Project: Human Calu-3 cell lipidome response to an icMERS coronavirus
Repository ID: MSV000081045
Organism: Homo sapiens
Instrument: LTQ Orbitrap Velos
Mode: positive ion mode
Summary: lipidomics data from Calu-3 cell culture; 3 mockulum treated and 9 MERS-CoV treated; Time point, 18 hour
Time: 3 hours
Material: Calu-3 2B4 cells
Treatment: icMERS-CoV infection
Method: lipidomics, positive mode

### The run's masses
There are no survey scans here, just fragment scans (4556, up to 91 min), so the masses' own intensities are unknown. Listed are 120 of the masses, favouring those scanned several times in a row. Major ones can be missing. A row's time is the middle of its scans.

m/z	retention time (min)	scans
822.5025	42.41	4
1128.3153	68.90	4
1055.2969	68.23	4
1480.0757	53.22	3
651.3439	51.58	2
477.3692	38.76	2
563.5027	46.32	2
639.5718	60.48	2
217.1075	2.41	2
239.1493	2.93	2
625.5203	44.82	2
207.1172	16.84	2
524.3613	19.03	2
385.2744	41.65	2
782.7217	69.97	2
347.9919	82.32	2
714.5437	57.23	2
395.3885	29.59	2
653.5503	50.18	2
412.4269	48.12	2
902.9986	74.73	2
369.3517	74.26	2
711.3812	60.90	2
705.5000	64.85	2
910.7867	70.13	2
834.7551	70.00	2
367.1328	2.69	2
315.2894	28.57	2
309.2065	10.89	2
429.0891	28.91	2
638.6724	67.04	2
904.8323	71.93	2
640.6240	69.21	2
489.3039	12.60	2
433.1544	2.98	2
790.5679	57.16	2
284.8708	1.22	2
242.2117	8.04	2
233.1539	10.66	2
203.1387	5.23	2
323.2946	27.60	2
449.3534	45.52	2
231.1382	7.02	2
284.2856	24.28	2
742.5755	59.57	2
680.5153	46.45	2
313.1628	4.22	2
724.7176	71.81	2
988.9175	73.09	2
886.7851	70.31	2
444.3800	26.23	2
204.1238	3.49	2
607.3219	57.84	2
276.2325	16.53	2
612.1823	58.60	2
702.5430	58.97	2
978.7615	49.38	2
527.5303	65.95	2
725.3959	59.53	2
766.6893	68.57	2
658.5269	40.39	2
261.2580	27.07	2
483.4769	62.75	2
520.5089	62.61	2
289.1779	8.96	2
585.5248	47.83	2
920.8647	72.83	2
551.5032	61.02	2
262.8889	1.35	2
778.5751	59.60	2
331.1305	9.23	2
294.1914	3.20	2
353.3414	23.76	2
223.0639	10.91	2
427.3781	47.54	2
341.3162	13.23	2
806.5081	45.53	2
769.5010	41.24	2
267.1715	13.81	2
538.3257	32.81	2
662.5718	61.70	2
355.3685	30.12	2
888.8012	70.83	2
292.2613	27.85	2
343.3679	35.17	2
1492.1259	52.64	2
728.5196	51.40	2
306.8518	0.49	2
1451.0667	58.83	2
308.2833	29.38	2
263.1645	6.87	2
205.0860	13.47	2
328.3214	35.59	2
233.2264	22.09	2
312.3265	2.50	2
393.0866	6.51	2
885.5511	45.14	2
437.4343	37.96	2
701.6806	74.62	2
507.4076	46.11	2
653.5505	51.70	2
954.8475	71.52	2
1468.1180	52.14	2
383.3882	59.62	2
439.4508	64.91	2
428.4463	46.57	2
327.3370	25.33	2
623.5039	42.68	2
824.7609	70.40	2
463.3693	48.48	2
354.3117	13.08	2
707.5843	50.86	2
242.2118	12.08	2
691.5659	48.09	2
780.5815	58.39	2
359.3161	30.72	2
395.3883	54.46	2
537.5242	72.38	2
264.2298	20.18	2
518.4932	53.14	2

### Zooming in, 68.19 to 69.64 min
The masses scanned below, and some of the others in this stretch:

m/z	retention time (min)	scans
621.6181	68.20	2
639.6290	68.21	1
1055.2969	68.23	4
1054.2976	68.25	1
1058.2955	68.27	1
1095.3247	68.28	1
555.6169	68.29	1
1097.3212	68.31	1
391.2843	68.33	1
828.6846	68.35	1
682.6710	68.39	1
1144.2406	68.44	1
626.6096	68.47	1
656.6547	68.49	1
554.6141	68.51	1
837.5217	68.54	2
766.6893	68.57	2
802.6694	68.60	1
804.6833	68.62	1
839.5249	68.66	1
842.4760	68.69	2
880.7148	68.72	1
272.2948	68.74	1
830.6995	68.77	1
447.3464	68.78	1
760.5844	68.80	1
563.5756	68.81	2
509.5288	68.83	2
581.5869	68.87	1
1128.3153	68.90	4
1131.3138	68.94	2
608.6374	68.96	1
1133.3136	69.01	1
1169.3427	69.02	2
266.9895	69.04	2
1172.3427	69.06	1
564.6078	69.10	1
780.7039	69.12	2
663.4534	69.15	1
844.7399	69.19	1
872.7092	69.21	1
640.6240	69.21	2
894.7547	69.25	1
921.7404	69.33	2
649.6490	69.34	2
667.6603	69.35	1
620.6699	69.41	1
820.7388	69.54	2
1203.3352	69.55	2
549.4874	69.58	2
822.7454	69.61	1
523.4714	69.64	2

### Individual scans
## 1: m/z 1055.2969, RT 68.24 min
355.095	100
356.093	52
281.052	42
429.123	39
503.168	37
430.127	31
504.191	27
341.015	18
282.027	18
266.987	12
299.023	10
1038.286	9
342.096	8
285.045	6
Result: Likely siloxane background ion. This scan alone may not settle the call. Estimated probability 0.93.

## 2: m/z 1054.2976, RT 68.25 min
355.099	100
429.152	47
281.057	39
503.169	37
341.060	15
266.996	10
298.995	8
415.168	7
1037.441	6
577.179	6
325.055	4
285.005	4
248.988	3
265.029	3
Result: Likely siloxane background ion. This scan alone may not settle the call. Estimated probability 0.93.

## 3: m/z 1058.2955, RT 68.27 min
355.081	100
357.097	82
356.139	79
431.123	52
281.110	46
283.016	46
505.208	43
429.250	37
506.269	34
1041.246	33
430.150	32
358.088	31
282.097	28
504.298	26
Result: Likely siloxane background ion. This scan alone may not settle the call. Estimated probability 0.93.

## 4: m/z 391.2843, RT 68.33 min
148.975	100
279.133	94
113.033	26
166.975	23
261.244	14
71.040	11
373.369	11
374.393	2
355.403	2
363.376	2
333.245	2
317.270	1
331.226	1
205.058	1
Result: Ion formula probably C24H39O4+. This scan alone may not settle the call. Much of the strong signal is not assigned to this ion.

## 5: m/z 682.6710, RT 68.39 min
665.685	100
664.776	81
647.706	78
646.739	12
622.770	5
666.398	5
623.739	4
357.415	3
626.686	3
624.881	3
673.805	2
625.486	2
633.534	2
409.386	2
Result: Ion formula probably C43H88NO4+. Much of the strong signal is not assigned to this ion.

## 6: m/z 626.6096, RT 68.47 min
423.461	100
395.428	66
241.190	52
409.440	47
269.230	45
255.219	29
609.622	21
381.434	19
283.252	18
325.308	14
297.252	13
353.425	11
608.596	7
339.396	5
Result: Ion formula probably C39H80NO4+. This scan alone may not settle the call.

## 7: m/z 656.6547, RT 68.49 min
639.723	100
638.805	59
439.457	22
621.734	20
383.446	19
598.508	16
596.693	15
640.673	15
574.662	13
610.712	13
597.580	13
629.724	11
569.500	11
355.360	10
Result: Ion formula probably C41H86NO4+. This scan alone may not settle the call.

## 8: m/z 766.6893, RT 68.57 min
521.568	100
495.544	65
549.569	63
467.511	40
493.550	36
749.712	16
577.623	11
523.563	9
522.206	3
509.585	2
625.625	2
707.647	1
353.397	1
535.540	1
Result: The ion is C47H92NO6+. This scan alone may not settle the call.

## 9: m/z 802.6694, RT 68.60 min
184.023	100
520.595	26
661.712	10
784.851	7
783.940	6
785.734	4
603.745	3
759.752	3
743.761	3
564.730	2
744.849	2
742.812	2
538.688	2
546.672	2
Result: Ion formula probably C46H93NO7P+. This scan alone may not settle the call.

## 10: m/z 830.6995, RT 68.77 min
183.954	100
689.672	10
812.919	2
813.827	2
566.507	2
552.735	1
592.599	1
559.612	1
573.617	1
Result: Ion formula probably C48H97NO7P+. This scan alone may not settle the call.

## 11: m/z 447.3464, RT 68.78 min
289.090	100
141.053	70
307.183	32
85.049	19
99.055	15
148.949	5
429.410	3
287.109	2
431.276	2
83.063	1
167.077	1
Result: The ion is C28H47O4+. This scan alone may not settle the call. Much of the strong signal is not assigned to this ion.

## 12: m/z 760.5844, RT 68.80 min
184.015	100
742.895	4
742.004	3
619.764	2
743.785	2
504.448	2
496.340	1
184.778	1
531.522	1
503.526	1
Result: Likely the lipid PC 34:1 (C42H82NO8P, [M+H]+). Estimated probability 0.79.
Peak formulas, by exact mass: 184.015: C7H7NO3P+

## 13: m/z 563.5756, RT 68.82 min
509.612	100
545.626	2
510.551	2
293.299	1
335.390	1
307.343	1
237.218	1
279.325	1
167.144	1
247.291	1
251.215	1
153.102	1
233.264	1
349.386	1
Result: Likely inorganic or metal-containing ion. This scan alone may not settle the call. Estimated probability 0.78.

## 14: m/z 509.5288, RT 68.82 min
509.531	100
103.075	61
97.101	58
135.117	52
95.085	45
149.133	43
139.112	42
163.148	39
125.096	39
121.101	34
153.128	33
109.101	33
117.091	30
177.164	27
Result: [M+H]+ of C34H68O2; a weak lead is Methyl Tritriacontanoate, CCCCCCCCCCCCCCCCCCCCCCCCCCCCCCCCC(=O)OC or something close to it. Estimated probability 0.51. Class: Fatty Acyls.
Peak formulas, by exact mass: 95.085: C7H11+ | 97.101: C7H13+ | 103.075: C5H11O2+ | 109.101: C8H13+ | 117.091: C6H13O2+ | 121.101: C9H13+ | 125.096: C8H13O+ | 135.117: C10H15+ | 139.112: C9H15O+ | 149.133: C11H17+ | 153.128: C10H17O+ | 163.148: C12H19+ | 177.164: C13H21+ | 509.531: C34H69O2+ precursor
Chance of each structure for C34H68O2 [M+H]+: Methyl Tritriacontanoate, CCCCCCCCCCCCCCCCCCCCCCCCCCCCCCCCC(=O)OC, p=0.14 | decyl tetracosanoate, CCCCCCCCCCCCCCCCCCCCCCCC(=O)OCCCCCCCCCC, p=0.08 | octyl hexacosanoate, CCCCCCCCCCCCCCCCCCCCCCCCCC(=O)OCCCCCCCC, p=0.06 | other, p=0.72

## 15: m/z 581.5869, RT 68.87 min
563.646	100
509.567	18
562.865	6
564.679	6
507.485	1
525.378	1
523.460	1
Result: Ion formula probably C38H77O3+. Another ion of the same compound would help confirm this.

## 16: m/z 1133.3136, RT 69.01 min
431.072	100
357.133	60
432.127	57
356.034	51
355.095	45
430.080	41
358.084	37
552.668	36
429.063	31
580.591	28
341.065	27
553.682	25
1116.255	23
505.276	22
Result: Likely siloxane background ion. This scan alone may not settle the call. Estimated probability 0.93.

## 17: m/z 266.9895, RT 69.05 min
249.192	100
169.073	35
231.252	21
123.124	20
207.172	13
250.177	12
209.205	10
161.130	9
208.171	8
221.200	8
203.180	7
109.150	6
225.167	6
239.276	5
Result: Likely inorganic or metal-containing ion. This scan alone may not settle the call. Estimated probability 0.78.

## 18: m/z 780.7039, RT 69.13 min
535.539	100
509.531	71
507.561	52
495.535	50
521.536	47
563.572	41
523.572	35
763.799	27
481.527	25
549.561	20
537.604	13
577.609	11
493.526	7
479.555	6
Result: Ion formula probably C48H94NO6+. This scan alone may not settle the call.

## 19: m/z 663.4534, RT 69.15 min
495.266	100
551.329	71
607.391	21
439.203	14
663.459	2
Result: Likely Tris(2,4-di-tert-butylphenyl)phosphate, CC(C)(C)c1ccc(OP(=O)(Oc2ccc(C(C)(C)C)cc2C(C)(C)C)Oc2ccc(C(C)(C)C)cc2C(C)(C)C)c(C(C)(C)C)c1 or a close isomer (C42H63O4P, [M+H]+). Estimated probability 0.75. Class: Organic phosphoric acids and derivatives.
Peak formulas, by exact mass: 439.203: C26H32O4P+ | 495.266: C30H40O4P+ | 551.329: C34H48O4P+ | 607.391: C38H56O4P+ loss of C4H8 | 663.459: C42H64O4P+ precursor
Chance of each structure for C42H63O4P [M+H]+: Tris(2,4-di-tert-butylphenyl)phosphate, CC(C)(C)c1ccc(OP(=O)(Oc2ccc(C(C)(C)C)cc2C(C)(C)C)Oc2ccc(C(C)(C)C)cc2C(C)(C)C)c(C(C)(C)C)c1, p=0.40 | tris(3,5-ditert-butylphenyl) phosphate, CC(C)(C)c1cc(OP(=O)(Oc2cc(C(C)(C)C)cc(C(C)(C)C)c2)Oc2cc(C(C)(C)C)cc(C(C)(C)C)c2)cc(C(C)(C)C)c1, p=0.04 | other, p=0.56

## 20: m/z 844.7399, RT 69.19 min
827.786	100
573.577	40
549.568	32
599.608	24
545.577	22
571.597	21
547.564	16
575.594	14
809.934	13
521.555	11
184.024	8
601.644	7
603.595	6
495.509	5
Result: Ion formula probably C53H98NO6+.

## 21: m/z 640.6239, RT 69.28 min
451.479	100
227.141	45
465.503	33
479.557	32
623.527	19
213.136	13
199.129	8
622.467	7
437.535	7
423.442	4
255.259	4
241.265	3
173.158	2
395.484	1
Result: Ion formula probably C40H82NO4+.

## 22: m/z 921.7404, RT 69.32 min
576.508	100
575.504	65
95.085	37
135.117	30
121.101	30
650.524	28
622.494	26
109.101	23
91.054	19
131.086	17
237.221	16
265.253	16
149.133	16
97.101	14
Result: Low-mass fragments fit 149.133 C11H17+, 135.117 C10H15+, 131.086 C10H11+, 121.101 C9H13+, 109.101 C8H13+, 97.101 C7H13+, 95.085 C7H11+, 91.054 C7H7+. Often a marker: 91.054 (benzyl or tropylium); isomers are possible.

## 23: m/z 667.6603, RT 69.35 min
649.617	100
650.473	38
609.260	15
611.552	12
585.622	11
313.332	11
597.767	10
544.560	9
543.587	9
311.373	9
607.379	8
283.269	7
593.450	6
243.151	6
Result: Ion formula probably C43H87O4+. This scan alone may not settle the call. Much of the strong signal is not assigned to this ion.

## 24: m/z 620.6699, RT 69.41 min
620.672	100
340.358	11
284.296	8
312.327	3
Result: Ion formula probably C42H86NO+. Estimated probability 0.67.
Peak formulas, by exact mass: 284.296: C18H38NO+ | 312.327: C20H42NO+ | 340.358: C22H46NO+ | 620.672: C42H86NO+ precursor

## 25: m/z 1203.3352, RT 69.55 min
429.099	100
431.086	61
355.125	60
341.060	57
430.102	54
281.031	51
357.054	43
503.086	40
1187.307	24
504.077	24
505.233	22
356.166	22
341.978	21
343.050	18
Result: Likely siloxane background ion. This scan alone may not settle the call. Estimated probability 0.93.

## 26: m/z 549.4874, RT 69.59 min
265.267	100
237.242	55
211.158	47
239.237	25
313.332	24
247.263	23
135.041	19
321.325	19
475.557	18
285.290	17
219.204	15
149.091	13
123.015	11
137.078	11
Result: The ion is C35H65O4+. This scan alone may not settle the call.

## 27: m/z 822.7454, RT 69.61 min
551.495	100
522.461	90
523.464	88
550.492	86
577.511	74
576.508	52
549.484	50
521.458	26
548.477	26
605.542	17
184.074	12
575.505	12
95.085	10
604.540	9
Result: Ion formula probably C51H98NO6+. The selected precursor is its M+2 isotope peak.

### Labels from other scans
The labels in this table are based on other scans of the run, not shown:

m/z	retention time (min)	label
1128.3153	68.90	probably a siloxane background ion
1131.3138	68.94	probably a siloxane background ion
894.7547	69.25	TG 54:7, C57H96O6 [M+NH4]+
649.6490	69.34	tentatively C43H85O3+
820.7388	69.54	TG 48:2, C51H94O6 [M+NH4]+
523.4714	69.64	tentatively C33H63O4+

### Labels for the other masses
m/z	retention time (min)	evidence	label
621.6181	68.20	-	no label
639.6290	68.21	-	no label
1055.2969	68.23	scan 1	probably a siloxane background ion
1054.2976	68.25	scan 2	probably a siloxane background ion
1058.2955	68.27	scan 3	probably a siloxane background ion
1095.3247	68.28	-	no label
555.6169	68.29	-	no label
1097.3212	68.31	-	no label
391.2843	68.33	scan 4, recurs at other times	tentatively C24H39O4+ (the spectrum may be mixed) (perhaps background, or a peak's tail)
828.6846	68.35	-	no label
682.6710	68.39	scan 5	tentatively C43H88NO4+ (the spectrum may be mixed)
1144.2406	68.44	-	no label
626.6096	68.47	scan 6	tentatively C39H80NO4+
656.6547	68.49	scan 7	tentatively C41H86NO4+
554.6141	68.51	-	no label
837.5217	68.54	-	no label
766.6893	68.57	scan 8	probably C47H92NO6+
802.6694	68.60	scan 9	tentatively C46H93NO7P+
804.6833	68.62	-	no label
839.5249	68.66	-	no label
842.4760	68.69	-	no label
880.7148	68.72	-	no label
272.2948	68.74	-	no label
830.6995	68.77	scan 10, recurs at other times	tentatively C48H97NO7P+ (perhaps background, or a peak's tail)
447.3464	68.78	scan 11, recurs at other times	probably C28H47O4+ (the spectrum may be mixed) (perhaps background, or a peak's tail)
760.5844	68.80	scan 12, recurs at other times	likely PC 34:1, C42H82NO8P [M+H]+ (perhaps background, or a peak's tail)
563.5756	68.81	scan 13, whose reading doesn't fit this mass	no label
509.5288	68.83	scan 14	tentatively Methyl Tritriacontanoate or an isomer, C34H68O2 [M+H]+
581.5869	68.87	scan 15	tentatively C38H77O3+
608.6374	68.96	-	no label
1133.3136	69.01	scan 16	probably a siloxane background ion
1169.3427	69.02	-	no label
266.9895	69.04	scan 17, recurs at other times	probably an inorganic or metal-containing ion (perhaps background, or a peak's tail)
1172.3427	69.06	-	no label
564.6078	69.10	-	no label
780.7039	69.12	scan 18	tentatively C48H94NO6+
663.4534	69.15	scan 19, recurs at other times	likely Tris(2,4-di-tert-butylphenyl)phosphate or an isomer, C42H63O4P [M+H]+, usually a lab contaminant (perhaps background, or a peak's tail)
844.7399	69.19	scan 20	tentatively C53H98NO6+
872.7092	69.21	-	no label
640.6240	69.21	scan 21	tentatively C40H82NO4+
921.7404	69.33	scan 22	no label
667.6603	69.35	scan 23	tentatively C43H87O4+ (the spectrum may be mixed)
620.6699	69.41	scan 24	tentatively C42H86NO+
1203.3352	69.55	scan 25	probably a siloxane background ion
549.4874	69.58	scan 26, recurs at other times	probably C35H65O4+ (perhaps background, or a peak's tail)
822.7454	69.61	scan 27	perhaps an isotope peak of C51H98NO6+